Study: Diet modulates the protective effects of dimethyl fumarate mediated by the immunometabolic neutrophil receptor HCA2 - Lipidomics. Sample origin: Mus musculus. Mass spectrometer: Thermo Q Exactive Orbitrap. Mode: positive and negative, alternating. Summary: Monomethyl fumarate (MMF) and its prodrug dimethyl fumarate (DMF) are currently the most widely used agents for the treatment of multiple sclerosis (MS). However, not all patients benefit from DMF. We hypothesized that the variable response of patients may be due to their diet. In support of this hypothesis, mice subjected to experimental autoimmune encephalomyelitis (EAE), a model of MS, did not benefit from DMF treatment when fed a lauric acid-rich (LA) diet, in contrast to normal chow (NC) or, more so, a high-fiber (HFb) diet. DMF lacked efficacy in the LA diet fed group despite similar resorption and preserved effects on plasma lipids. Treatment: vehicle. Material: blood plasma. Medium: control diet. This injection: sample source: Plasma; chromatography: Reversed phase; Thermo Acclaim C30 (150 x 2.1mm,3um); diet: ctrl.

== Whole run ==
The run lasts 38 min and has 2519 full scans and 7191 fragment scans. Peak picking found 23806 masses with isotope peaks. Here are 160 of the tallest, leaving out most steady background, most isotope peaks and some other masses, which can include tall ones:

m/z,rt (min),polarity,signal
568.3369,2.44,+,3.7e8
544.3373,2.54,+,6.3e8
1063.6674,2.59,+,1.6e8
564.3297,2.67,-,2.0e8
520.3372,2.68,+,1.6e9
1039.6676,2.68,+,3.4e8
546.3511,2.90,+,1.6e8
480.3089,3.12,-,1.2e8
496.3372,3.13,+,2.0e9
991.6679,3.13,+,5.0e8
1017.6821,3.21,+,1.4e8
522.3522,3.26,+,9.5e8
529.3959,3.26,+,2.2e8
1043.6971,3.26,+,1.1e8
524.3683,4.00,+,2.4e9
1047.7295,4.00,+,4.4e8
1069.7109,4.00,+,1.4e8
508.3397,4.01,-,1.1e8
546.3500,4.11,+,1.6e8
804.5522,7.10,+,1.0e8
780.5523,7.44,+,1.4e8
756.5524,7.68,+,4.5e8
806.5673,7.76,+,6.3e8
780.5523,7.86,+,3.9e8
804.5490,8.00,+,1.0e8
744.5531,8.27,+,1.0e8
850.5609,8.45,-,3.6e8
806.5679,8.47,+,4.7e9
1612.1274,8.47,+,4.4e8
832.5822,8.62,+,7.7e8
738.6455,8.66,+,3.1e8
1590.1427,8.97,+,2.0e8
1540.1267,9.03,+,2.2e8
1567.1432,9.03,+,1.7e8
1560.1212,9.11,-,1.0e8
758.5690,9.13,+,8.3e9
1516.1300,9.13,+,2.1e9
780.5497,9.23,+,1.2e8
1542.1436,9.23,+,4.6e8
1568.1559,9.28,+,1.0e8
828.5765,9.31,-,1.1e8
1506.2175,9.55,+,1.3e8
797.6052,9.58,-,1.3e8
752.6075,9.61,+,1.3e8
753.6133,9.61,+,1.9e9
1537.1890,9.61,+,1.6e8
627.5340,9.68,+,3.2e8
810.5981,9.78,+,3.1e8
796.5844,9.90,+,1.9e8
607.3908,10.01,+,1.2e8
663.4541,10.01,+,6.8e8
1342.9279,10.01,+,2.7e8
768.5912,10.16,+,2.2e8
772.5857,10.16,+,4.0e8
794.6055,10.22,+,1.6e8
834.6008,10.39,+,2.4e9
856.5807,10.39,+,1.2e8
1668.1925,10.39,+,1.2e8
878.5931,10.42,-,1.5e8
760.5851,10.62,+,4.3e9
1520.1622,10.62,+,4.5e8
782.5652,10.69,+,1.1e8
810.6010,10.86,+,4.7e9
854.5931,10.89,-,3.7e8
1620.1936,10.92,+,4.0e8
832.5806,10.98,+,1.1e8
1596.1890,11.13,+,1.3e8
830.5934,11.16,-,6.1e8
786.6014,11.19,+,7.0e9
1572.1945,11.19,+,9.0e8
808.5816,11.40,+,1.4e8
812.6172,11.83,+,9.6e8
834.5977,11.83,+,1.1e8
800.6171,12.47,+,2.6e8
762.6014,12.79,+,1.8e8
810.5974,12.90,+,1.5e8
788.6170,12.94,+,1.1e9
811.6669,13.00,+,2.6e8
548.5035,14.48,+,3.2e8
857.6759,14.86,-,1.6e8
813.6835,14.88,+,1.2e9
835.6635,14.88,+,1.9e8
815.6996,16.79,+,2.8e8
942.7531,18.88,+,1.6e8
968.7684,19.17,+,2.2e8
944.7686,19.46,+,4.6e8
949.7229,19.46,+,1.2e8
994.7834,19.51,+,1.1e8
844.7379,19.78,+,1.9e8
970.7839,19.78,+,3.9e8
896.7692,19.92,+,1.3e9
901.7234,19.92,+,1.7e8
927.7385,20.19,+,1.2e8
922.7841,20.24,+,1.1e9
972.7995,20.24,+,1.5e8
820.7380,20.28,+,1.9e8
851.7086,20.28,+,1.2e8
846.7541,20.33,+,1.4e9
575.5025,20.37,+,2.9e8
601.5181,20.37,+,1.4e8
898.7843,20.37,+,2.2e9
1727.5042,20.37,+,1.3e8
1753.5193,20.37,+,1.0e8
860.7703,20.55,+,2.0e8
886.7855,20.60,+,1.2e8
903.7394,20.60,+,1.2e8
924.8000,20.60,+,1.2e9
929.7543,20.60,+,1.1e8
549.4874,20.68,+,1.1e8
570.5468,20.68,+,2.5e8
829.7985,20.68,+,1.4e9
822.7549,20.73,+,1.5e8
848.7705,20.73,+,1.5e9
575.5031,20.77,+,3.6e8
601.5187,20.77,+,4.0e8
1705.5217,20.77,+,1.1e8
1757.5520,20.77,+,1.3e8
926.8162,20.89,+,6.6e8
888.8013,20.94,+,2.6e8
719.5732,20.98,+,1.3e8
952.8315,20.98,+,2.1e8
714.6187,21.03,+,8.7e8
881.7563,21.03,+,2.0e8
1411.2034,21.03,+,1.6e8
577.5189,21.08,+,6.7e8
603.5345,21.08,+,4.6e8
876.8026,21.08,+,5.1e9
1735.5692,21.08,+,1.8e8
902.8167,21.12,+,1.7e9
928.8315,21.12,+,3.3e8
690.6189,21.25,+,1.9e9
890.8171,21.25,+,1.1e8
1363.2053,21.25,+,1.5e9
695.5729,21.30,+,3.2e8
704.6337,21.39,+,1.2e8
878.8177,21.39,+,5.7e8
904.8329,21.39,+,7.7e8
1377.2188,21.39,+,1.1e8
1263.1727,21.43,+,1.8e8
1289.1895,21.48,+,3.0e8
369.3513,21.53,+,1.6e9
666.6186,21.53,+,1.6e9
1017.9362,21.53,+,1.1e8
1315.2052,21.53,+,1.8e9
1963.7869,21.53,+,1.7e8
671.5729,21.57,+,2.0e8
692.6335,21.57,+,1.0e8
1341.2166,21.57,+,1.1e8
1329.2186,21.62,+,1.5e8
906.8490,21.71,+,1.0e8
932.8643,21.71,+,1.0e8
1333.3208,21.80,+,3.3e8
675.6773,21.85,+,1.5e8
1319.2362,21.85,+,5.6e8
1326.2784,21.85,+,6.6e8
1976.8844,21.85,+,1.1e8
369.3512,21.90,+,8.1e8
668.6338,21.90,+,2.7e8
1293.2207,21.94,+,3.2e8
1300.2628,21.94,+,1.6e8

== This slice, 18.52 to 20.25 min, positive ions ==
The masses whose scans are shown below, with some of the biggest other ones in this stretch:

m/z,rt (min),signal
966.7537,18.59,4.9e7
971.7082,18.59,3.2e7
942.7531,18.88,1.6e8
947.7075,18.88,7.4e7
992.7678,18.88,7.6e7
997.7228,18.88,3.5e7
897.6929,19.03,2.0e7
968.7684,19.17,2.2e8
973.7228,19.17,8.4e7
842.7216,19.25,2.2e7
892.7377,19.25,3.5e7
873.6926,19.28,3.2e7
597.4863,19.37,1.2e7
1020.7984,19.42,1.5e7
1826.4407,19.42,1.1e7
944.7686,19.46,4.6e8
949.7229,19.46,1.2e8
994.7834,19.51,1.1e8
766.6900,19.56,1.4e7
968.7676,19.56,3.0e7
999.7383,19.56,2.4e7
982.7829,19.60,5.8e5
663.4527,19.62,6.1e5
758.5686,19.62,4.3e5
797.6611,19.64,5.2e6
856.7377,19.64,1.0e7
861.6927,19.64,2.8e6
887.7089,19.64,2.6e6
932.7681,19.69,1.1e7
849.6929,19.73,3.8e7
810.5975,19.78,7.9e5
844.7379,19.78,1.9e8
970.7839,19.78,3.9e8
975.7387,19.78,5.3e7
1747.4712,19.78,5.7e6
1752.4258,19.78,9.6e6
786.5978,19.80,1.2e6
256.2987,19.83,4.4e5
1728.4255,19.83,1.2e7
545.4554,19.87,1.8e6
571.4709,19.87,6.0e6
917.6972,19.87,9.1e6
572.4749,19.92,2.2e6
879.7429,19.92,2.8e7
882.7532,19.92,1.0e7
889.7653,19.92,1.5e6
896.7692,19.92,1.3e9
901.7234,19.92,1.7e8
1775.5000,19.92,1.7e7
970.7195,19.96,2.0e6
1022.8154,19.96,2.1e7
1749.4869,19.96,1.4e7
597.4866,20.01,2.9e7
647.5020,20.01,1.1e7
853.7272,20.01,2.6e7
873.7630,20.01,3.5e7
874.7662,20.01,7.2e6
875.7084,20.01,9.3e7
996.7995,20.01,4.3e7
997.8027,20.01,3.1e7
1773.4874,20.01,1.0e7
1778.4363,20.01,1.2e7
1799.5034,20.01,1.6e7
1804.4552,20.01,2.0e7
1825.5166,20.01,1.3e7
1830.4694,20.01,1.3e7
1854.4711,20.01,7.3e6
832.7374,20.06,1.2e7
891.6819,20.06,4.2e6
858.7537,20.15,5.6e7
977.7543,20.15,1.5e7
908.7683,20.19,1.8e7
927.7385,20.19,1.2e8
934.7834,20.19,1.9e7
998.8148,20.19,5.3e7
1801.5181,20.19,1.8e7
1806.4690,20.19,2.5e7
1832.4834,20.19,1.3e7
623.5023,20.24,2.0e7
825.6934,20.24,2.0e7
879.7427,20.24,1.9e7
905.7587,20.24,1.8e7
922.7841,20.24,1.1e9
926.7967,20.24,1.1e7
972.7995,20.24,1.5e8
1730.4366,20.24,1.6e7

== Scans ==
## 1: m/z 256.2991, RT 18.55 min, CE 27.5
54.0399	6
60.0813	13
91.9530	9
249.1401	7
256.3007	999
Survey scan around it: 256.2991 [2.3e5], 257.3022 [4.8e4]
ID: Composition C17H38N+; not identified further.

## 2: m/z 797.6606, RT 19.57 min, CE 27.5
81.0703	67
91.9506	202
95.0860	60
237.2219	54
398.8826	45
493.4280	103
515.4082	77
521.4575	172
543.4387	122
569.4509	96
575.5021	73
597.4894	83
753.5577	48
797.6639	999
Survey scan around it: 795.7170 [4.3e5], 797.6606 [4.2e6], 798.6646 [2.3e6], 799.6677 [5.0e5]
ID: Composition C49H90NaO6+; not identified further. A better scan would help confirm this.
Annotated peaks: 81.0703 C6H9+ | 95.0860 C7H11+ | 237.2219 C16H29O+ | 597.4894 C37H66NaO4+ | 797.6639 C49H90NaO6+ (precursor)

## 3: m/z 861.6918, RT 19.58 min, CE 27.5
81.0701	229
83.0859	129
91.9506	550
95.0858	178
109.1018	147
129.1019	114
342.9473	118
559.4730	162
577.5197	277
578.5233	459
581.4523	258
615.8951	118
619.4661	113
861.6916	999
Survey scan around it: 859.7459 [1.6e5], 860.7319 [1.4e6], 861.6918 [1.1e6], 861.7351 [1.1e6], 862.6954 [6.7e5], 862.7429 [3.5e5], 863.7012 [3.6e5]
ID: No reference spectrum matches. No confident formula. Fragments with one fitting formula: 109.1018 C8H13+, 95.0858 C7H11+, 83.0859 C6H11+, 81.0701 C6H9+.

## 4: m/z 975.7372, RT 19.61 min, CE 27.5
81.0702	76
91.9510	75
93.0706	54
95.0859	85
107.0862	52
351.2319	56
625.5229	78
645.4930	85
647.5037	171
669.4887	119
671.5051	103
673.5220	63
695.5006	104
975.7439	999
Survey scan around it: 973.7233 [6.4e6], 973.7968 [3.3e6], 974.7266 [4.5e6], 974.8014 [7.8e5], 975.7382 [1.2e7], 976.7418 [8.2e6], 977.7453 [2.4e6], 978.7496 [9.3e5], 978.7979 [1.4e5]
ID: Ion formula probably C63H100NaO6+.
Annotated peaks: 81.0702 C6H9+ | 93.0706 C7H9+ | 95.0859 C7H11+ | 107.0862 C8H11+ | 645.4930 C43H65O4+ | 975.7439 C63H100NaO6+ (precursor)

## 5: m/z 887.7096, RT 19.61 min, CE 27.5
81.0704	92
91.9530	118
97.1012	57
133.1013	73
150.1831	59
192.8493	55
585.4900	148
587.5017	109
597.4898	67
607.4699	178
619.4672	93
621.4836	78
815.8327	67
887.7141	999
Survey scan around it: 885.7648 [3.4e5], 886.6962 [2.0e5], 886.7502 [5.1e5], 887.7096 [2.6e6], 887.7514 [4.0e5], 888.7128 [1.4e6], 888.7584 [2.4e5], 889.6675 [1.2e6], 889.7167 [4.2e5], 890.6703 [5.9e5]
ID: Ion formula probably C56H96NaO6+.
Annotated peaks: 81.0704 C6H9+ | 97.1012 C7H13+ | 133.1013 C10H13+ | 619.4672 C39H64NaO4+ | 621.4836 C39H66NaO4+ | 887.7141 C56H96NaO6+ (precursor)

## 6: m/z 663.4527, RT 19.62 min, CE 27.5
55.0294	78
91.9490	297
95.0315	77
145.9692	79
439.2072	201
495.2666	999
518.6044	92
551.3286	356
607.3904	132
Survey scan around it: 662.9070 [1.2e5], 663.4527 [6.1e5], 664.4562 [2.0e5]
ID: Likely Tris(2,4-di-tert-butylphenyl)phosphate, CC(C)(C)c1ccc(OP(=O)(Oc2ccc(C(C)(C)C)cc2C(C)(C)C)Oc2ccc(C(C)(C)C)cc2C(C)(C)C)c(C(C)(C)C)c1 or a close isomer (C42H63O4P, [M+H]+).
Annotated peaks: 439.2072 C26H32O4P+ | 495.2666 C30H40O4P+ | 551.3286 C34H48O4P+ | 607.3904 C38H56O4P+
Structure candidates for C42H63O4P [M+H]+, most likely first: Tris(2,4-di-tert-butylphenyl)phosphate, CC(C)(C)c1ccc(OP(=O)(Oc2ccc(C(C)(C)C)cc2C(C)(C)C)Oc2ccc(C(C)(C)C)cc2C(C)(C)C)c(C(C)(C)C)c1 (0.47) | tris(3,5-ditert-butylphenyl) phosphate, CC(C)(C)c1cc(OP(=O)(Oc2cc(C(C)(C)C)cc(C(C)(C)C)c2)Oc2cc(C(C)(C)C)cc(C(C)(C)C)c2)cc(C(C)(C)C)c1 (0.04) | not listed (0.49)

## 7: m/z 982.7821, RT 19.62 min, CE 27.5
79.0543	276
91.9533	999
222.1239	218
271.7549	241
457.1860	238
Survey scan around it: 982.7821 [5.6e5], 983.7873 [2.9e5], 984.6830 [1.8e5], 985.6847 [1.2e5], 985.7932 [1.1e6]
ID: Composition C64H104NO6+; not identified further. A better scan would help confirm this. Some main peaks are unassigned, so the spectrum may be mixed.

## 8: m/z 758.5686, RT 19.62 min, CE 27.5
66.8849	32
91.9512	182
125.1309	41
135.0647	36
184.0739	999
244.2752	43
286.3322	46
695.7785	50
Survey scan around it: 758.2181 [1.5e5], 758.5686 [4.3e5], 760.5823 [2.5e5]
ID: [M+H]+ of PC 34:2, C42H80NO8P (rule-based lipid annotation).
Annotated peaks: 184.0739 C5H15NO4P+

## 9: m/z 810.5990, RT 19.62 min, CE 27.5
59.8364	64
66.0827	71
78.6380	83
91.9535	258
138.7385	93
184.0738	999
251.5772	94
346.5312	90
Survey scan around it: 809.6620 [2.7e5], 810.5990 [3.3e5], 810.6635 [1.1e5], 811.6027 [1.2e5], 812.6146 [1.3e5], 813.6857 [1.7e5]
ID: Ion C46H85NO8P+, likely [M+H]+ of C46H84NO8P; structure open.
Annotated peaks: 184.0738 C5H15NO4P+

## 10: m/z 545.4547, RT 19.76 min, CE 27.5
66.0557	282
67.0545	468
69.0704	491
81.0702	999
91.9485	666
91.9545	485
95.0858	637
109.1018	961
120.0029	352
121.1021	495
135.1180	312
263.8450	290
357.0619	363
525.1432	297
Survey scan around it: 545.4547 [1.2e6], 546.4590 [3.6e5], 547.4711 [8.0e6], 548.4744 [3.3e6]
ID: Composition C33H62NaO4+; not identified further. This ion alone may not settle the call.
Annotated peaks: 67.0545 C5H7+ | 69.0704 C5H9+ | 81.0702 C6H9+ | 95.0858 C7H11+ | 109.1018 C8H13+ | 121.1021 C9H13+ | 135.1180 C10H15+

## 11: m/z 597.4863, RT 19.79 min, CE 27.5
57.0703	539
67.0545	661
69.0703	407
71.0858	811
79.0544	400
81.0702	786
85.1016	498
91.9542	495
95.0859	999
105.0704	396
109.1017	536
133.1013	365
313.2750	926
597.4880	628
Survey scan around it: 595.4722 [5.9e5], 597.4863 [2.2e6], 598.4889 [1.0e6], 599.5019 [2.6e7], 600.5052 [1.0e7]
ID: Composition C39H65O4+; not identified further.
Annotated peaks: 57.0703 C4H9+ | 67.0545 C5H7+ | 69.0703 C5H9+ | 71.0858 C5H11+ | 79.0544 C6H7+ | 81.0702 C6H9+ | 85.1016 C6H13+ | 95.0859 C7H11+ | 105.0704 C8H9+ | 109.1017 C8H13+ | 133.1013 C10H13+ | 313.2750 C19H37O3+ | 597.4880 C39H65O4+ (precursor)

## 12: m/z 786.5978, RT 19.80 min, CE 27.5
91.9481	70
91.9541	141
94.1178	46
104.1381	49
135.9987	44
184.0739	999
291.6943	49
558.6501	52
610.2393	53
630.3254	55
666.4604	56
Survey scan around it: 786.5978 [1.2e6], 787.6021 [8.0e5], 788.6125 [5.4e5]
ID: [M+H]+ of PC 36:2, C44H84NO8P (rule-based lipid annotation).
Annotated peaks: 184.0739 C5H15NO4P+

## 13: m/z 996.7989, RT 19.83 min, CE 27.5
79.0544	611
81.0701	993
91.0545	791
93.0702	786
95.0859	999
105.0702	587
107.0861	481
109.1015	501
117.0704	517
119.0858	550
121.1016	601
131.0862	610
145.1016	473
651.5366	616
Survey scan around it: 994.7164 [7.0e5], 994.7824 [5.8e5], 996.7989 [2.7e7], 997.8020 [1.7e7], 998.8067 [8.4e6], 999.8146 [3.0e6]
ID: Ion formula probably C65H106NO6+.
Annotated peaks: 79.0544 C6H7+ | 81.0701 C6H9+ | 91.0545 C7H7+ | 93.0702 C7H9+ | 95.0859 C7H11+ | 105.0702 C8H9+ | 107.0861 C8H11+ | 109.1015 C8H13+ | 117.0704 C9H9+ | 119.0858 C9H11+ | 121.1016 C9H13+ | 131.0862 C10H11+ | 145.1016 C11H13+ | 651.5366 C43H71O4+

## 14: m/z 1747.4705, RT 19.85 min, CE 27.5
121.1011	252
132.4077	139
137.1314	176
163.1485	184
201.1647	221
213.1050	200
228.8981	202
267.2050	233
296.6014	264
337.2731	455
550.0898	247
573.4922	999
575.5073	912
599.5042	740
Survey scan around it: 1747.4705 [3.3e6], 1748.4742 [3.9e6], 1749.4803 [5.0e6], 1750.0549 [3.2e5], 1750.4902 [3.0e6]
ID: Composition C112H196NO12+; not identified further. This ion alone may not settle the call. Some main peaks are unassigned, so the spectrum may be mixed.

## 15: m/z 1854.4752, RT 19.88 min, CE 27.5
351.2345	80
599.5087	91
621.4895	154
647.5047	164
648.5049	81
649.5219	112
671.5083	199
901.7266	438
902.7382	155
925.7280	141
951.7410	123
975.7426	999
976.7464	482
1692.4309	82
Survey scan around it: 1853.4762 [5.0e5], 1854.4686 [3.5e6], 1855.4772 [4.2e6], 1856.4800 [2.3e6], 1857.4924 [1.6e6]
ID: Ion formula probably C122H197O12+. This ion alone may not settle the call. Some main peaks are unassigned, so the spectrum may be mixed.

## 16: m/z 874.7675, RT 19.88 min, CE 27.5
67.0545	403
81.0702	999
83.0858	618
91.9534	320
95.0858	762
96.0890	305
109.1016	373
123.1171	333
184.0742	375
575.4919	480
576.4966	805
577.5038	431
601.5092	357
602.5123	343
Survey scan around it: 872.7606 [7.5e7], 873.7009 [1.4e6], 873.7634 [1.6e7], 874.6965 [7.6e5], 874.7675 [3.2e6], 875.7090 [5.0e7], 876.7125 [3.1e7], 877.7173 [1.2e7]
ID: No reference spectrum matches. No confident formula. Fragments with one fitting formula: 123.1171 C9H15+, 109.1016 C8H13+, 95.0858 C7H11+, 83.0858 C6H11+, 81.0702 C6H9+, 67.0545 C5H7+.

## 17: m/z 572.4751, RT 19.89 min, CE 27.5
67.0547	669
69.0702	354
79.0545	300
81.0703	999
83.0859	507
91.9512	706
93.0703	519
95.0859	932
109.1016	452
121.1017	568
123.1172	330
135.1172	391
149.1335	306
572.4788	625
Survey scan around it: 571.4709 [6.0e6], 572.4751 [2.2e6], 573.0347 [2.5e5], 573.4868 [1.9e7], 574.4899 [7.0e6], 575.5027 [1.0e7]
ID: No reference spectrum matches. No confident formula. Fragments with one fitting formula: 149.1335 C11H17+, 135.1172 C10H15+, 123.1172 C9H15+, 121.1017 C9H13+, 109.1016 C8H13+, 95.0859 C7H11+, 93.0703 C7H9+, 83.0859 C6H11+, 81.0703 C6H9+, 79.0545 C6H7+, 69.0702 C5H9+, 67.0547 C5H7+.

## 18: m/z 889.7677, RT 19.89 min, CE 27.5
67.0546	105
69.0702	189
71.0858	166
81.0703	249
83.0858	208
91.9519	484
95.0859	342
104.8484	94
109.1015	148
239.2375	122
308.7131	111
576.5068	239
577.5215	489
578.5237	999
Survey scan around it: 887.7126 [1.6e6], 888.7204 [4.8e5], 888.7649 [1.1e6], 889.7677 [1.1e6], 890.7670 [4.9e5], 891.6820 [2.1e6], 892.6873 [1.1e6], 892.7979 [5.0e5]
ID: Ion formula probably C55H102NO7+. The selected precursor is its M+1 isotope peak.

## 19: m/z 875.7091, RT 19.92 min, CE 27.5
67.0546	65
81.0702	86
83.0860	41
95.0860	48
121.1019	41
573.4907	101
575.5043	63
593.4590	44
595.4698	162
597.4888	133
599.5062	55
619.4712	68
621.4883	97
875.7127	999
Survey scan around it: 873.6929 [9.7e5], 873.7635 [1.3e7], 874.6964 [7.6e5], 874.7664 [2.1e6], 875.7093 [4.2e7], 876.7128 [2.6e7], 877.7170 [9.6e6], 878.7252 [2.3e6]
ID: Ion formula probably C55H96NaO6+.
Annotated peaks: 67.0546 C5H7+ | 81.0702 C6H9+ | 83.0860 C6H11+ | 95.0860 C7H11+ | 121.1019 C9H13+ | 619.4712 C39H64NaO4+ | 875.7127 C55H96NaO6+ (precursor)

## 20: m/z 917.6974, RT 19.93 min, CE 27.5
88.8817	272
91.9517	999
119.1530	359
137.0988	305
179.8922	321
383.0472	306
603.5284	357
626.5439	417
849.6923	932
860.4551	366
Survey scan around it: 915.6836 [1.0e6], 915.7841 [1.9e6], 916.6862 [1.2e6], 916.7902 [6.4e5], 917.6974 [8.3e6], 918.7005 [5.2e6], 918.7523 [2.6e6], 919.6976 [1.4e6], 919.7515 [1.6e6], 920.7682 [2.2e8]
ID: Composition C57H98KO6+; not identified further. This ion alone may not settle the call. Some main peaks are unassigned, so the spectrum may be mixed.

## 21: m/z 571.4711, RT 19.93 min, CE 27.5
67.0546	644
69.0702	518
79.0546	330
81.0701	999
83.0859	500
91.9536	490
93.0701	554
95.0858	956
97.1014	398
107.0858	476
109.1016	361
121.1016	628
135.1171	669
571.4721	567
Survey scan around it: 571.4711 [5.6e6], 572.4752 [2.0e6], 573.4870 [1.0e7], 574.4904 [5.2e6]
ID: Composition C35H64NaO4+; not identified further. This ion alone may not settle the call.
Annotated peaks: 67.0546 C5H7+ | 69.0702 C5H9+ | 79.0546 C6H7+ | 81.0701 C6H9+ | 83.0859 C6H11+ | 93.0701 C7H9+ | 95.0858 C7H11+ | 97.1014 C7H13+ | 107.0858 C8H11+ | 109.1016 C8H13+ | 121.1016 C9H13+ | 135.1171 C10H15+ | 571.4721 C35H64NaO4+ (precursor)

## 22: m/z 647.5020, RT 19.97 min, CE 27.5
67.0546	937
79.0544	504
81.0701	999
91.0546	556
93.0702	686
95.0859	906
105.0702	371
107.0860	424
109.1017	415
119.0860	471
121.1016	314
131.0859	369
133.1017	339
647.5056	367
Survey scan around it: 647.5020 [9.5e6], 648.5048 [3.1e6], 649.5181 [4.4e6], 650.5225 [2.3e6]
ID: Composition C41H68NaO4+; not identified further. This ion alone may not settle the call.
Annotated peaks: 67.0546 C5H7+ | 79.0544 C6H7+ | 81.0701 C6H9+ | 91.0546 C7H7+ | 93.0702 C7H9+ | 95.0859 C7H11+ | 105.0702 C8H9+ | 107.0860 C8H11+ | 109.1017 C8H13+ | 119.0860 C9H11+ | 121.1016 C9H13+ | 131.0859 C10H11+ | 133.1017 C10H13+ | 647.5056 C41H68NaO4+ (precursor)

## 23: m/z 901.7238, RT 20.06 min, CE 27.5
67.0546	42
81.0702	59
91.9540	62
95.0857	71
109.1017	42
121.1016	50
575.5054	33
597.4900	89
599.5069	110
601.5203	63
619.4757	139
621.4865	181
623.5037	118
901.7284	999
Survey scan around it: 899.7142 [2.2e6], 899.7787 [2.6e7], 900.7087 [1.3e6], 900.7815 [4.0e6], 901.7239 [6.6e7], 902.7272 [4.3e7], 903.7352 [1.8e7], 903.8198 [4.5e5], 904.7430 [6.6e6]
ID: Ion C57H98NaO6+, likely [M+Na]+ of C57H98O6; structure open. Class: Glycerolipids.
Annotated peaks: 67.0546 C5H7+ | 81.0702 C6H9+ | 95.0857 C7H11+ | 109.1017 C8H13+ | 121.1016 C9H13+ | 901.7284 C57H98NaO6+ (precursor)

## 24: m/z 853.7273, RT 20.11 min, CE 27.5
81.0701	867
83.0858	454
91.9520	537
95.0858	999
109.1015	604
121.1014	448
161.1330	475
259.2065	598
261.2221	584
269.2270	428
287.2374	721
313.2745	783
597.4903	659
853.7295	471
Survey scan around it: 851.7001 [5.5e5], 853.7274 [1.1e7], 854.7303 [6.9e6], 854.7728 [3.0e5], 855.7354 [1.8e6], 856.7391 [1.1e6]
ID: Comes out with scan 19, and the two masses fit one molecule, C55H96O6, as [M+Na]+ there and [M+H]+ here. The ion is then C55H97O6+.
Annotated peaks: 81.0701 C6H9+ | 83.0858 C6H11+ | 95.0858 C7H11+ | 109.1015 C8H13+ | 121.1014 C9H13+ | 161.1330 C12H17+ | 259.2065 C18H27O+ | 261.2221 C18H29O+ | 269.2270 C20H29+ | 287.2374 C20H31O+ | 313.2745 C19H37O3+ | 597.4903 C39H65O4+ | 853.7295 C55H97O6+ (precursor)

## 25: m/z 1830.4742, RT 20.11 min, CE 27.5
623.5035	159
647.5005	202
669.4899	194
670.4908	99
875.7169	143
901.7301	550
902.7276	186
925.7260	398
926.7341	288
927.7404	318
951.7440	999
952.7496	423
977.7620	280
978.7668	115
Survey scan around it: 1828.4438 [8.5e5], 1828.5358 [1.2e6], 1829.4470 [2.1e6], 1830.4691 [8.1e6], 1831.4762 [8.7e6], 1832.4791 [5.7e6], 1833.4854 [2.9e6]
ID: Ion formula probably C120H197O12+. This ion alone may not settle the call. Some main peaks are unassigned, so the spectrum may be mixed.

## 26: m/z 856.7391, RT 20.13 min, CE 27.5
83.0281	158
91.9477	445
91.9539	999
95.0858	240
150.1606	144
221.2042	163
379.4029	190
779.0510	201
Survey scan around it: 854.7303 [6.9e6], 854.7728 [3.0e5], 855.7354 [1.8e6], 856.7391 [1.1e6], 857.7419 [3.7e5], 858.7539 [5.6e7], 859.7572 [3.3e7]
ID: Ion formula probably C54H98NO6+. A better scan would help confirm this. Some main peaks are unassigned, so the spectrum may be mixed.

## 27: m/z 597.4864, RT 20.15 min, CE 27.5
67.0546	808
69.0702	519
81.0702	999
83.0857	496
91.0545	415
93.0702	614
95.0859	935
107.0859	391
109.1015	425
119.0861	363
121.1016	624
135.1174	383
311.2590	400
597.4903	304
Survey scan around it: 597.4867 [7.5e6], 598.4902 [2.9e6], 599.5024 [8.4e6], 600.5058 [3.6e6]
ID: This mass peaks at the same time as that of scan 19, which has this ion among its fragments, so it may be a piece broken off in the ion source. Without that clue: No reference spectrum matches. No confident formula. Fragments with one fitting formula: 135.1174 C10H15+, 121.1016 C9H13+, 119.0861 C9H11+, 109.1015 C8H13+, 107.0859 C8H11+, 95.0859 C7H11+, 93.0702 C7H9+, 91.0545 C7H7+, 83.0857 C6H11+, 81.0702 C6H9+, 69.0702 C5H9+, 67.0546 C5H7+.

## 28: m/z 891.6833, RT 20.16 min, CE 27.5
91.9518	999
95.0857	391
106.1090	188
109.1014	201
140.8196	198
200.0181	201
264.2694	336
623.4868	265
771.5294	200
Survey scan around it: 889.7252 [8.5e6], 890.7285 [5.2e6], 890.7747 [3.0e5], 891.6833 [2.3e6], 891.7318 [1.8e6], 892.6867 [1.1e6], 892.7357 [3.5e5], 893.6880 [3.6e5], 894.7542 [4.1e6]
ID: This mass peaks at the same time as that of scan 19, and together they fit one molecule, C55H96O6, as [M+Na]+ there and [M+K]+ here. So this ion is probably C55H96KO6+.

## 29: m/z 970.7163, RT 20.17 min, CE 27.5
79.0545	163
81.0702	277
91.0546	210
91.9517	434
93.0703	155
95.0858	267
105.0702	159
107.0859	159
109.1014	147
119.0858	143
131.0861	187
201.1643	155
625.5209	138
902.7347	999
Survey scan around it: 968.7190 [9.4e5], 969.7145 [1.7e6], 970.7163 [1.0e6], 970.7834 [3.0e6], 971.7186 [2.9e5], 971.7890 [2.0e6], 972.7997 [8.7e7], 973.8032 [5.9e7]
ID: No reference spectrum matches. No confident formula. Fragments with one fitting formula: 131.0861 C10H11+, 119.0858 C9H11+, 109.1014 C8H13+, 107.0859 C8H11+, 105.0702 C8H9+, 95.0858 C7H11+, 93.0703 C7H9+, 91.0546 C7H7+, 81.0702 C6H9+, 79.0545 C6H7+. The spectrum may be mixed.

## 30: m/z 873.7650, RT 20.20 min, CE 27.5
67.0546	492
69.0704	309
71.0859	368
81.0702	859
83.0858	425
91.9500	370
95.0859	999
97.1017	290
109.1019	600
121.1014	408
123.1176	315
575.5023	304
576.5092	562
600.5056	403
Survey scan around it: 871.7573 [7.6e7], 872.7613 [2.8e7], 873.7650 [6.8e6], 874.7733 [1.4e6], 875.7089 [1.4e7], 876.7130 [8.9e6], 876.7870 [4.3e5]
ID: Composition C54H101N2O6+; not identified further. This ion alone may not settle the call.
Annotated peaks: 67.0546 C5H7+ | 69.0704 C5H9+ | 71.0859 C5H11+ | 81.0702 C6H9+ | 83.0858 C6H11+ | 95.0859 C7H11+ | 97.1017 C7H13+ | 109.1019 C8H13+ | 121.1014 C9H13+ | 123.1176 C9H15+

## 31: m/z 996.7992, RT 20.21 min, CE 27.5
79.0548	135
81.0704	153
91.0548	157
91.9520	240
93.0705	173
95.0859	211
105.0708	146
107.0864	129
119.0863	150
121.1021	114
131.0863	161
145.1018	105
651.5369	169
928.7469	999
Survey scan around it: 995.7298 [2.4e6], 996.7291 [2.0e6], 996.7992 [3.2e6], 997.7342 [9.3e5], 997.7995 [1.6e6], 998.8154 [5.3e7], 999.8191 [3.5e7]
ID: Ion formula probably C65H106NO6+.
Annotated peaks: 79.0548 C6H7+ | 81.0704 C6H9+ | 91.0548 C7H7+ | 93.0705 C7H9+ | 95.0859 C7H11+ | 105.0708 C8H9+ | 107.0864 C8H11+ | 119.0863 C9H11+ | 121.1021 C9H13+ | 131.0863 C10H11+ | 145.1018 C11H13+ | 651.5369 C43H71O4+ | 928.7469 C60H98NO6+

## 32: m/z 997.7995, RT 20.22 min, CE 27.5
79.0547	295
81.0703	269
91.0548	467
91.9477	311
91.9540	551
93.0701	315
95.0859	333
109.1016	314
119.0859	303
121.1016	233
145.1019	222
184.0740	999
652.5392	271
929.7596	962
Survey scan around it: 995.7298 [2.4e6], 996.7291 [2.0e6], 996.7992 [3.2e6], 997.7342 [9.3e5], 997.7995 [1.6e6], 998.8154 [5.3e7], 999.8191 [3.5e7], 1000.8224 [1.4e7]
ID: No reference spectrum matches. No confident formula. Fragments with one fitting formula: 145.1019 C11H13+, 121.1016 C9H13+, 119.0859 C9H11+, 109.1016 C8H13+, 95.0859 C7H11+, 93.0701 C7H9+, 91.0548 C7H7+, 81.0703 C6H9+, 79.0547 C6H7+.

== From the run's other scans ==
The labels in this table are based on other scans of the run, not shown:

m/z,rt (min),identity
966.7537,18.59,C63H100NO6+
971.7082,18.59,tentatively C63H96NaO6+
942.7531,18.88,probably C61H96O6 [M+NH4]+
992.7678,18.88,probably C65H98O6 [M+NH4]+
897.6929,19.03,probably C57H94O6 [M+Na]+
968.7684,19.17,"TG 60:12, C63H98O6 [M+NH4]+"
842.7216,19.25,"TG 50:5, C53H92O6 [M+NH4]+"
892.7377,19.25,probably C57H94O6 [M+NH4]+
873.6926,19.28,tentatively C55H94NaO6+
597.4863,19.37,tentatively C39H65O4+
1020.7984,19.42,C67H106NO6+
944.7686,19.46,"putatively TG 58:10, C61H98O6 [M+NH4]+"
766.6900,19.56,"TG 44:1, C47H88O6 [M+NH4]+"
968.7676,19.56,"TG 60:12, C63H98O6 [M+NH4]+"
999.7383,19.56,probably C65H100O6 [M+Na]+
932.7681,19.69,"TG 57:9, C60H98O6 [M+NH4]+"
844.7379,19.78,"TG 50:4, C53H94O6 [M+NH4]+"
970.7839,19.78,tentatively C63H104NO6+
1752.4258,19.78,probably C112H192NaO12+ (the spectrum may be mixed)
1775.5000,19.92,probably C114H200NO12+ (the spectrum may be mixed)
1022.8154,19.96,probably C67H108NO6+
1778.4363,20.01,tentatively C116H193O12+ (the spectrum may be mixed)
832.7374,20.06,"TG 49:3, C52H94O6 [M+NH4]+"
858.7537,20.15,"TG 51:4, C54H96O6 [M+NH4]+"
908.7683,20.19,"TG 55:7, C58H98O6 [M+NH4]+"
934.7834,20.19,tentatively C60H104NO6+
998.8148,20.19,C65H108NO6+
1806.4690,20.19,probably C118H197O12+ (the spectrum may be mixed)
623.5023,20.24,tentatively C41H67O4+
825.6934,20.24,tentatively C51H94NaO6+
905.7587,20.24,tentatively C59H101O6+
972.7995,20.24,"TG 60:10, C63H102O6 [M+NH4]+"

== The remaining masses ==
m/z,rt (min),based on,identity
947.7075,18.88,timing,probably [M+Na]+ of the molecule that gives 942.7531 (C61H96O6)
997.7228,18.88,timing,probably [M+Na]+ of the molecule that gives 992.7678 (C65H98O6)
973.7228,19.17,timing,probably [M+Na]+ of the molecule that gives 968.7684 (TG 60:12)
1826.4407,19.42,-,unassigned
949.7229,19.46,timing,probably [M+Na]+ of the molecule that gives 944.7686 (putatively TG 58:10)
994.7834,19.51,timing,probably [M+NH4]+ of the molecule that gives 999.7383 (C65H100O6)
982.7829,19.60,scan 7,probably C64H104NO6+ (the spectrum may be mixed)
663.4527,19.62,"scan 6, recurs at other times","likely Tris(2,4-di-tert-butylphenyl)phosphate or an isomer, C42H63O4P [M+H]+, usually a lab contaminant (perhaps background, or a peak's tail)"
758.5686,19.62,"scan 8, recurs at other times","PC 34:2, C42H80NO8P [M+H]+ (perhaps background, or a peak's tail)"
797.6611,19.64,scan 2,probably C49H90NaO6+
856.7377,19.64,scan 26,tentatively C54H98NO6+ (the spectrum may be mixed)
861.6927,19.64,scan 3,unassigned
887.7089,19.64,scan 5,tentatively C56H96NaO6+
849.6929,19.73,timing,probably [M+Na]+ of the molecule that gives 844.7379 (TG 50:4)
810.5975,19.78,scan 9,probably C46H84NO8P [M+H]+
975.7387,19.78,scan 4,tentatively C63H100NaO6+
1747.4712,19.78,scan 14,probably C112H196NO12+ (the spectrum may be mixed)
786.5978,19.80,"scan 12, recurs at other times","PC 36:2, C44H84NO8P [M+H]+ (perhaps background, or a peak's tail)"
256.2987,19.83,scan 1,probably C17H38N+
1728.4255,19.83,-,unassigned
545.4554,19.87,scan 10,probably C33H62NaO4+
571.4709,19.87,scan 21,probably C35H64NaO4+
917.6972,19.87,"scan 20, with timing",probably [M+K]+ of the molecule that gives 901.7234 (C57H98O6)
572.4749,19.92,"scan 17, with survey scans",probably an isotope peak of 571.4709
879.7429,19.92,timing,probably [M+H]+ of the molecule that gives 901.7234 (C57H98O6)
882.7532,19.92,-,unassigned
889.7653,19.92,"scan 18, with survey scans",probably an isotope peak of 888.7656
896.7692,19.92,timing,probably [M+NH4]+ of the molecule that gives 901.7234 (C57H98O6)
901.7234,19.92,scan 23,probably C57H98O6 [M+Na]+
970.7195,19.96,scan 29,unassigned
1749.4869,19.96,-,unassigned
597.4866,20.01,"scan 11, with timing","C39H65O4+, probably an in-source fragment of the molecule that gives 875.7084 (tentatively C55H96O6)"
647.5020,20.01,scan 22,probably C41H68NaO4+
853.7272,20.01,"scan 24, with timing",probably [M+H]+ of the molecule that gives 875.7084 (tentatively C55H96O6)
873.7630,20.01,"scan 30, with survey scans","probably an isotope peak of 870.7538, and not the ion that its scan alone suggests"
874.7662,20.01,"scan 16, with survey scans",probably an isotope peak of 870.7538
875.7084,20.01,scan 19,"tentatively C55H96NaO6+, which with 853.7272, 891.6819 and 597.4866 fits [M+Na]+ of C55H96O6"
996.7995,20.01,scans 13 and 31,tentatively C65H106NO6+
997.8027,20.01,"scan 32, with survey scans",probably an isotope peak of 996.7995
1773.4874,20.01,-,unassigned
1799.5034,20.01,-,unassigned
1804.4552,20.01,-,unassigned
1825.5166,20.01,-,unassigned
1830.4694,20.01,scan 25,tentatively C120H197O12+ (the spectrum may be mixed)
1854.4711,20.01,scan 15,tentatively C122H197O12+ (the spectrum may be mixed)
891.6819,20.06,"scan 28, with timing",probably [M+K]+ of the molecule that gives 875.7084 (tentatively C55H96O6)
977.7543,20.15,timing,probably [M+Na]+ of the molecule that gives 972.7995 (TG 60:10)
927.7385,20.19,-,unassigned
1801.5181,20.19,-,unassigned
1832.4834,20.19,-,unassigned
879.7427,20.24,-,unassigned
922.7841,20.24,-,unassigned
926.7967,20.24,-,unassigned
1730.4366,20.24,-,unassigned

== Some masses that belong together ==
- At 18.88 min, 2 masses probably come from one molecule, C61H96O6: 942.7531 [M+NH4]+ and 947.7075 [M+Na]+.
- At 18.88 min, 2 masses probably come from one molecule, C65H98O6: 992.7678 [M+NH4]+ and 997.7228 [M+Na]+.
- At 19.17 min, 2 masses probably come from one molecule, TG 60:12 (C63H98O6): 968.7684 [M+NH4]+ and 973.7228 [M+Na]+.
- At 19.46 min, 2 masses probably come from one molecule, putatively TG 58:10 (C61H98O6): 944.7686 [M+NH4]+ and 949.7229 [M+Na]+.
- At 19.56 min, 2 masses probably come from one molecule, C65H100O6: 999.7383 [M+Na]+ and 994.7834 [M+NH4]+.
- At 19.78 min, 2 masses probably come from one molecule, TG 50:4 (C53H94O6): 844.7379 [M+NH4]+ and 849.6929 [M+Na]+.
- At 19.92 min, 4 masses probably come from one molecule, C57H98O6: 901.7234 [M+Na]+, 879.7429 [M+H]+, 896.7692 [M+NH4]+ and 917.6972 [M+K]+.
- At 20.01 min, 4 masses probably come from one molecule, C55H96O6: 875.7084 [M+Na]+, 853.7272 [M+H]+, 891.6819 [M+K]+ and 597.4866 fragment.
- At 20.24 min, 2 masses probably come from one molecule, TG 60:10 (C63H102O6): 972.7995 [M+NH4]+ and 977.7543 [M+Na]+.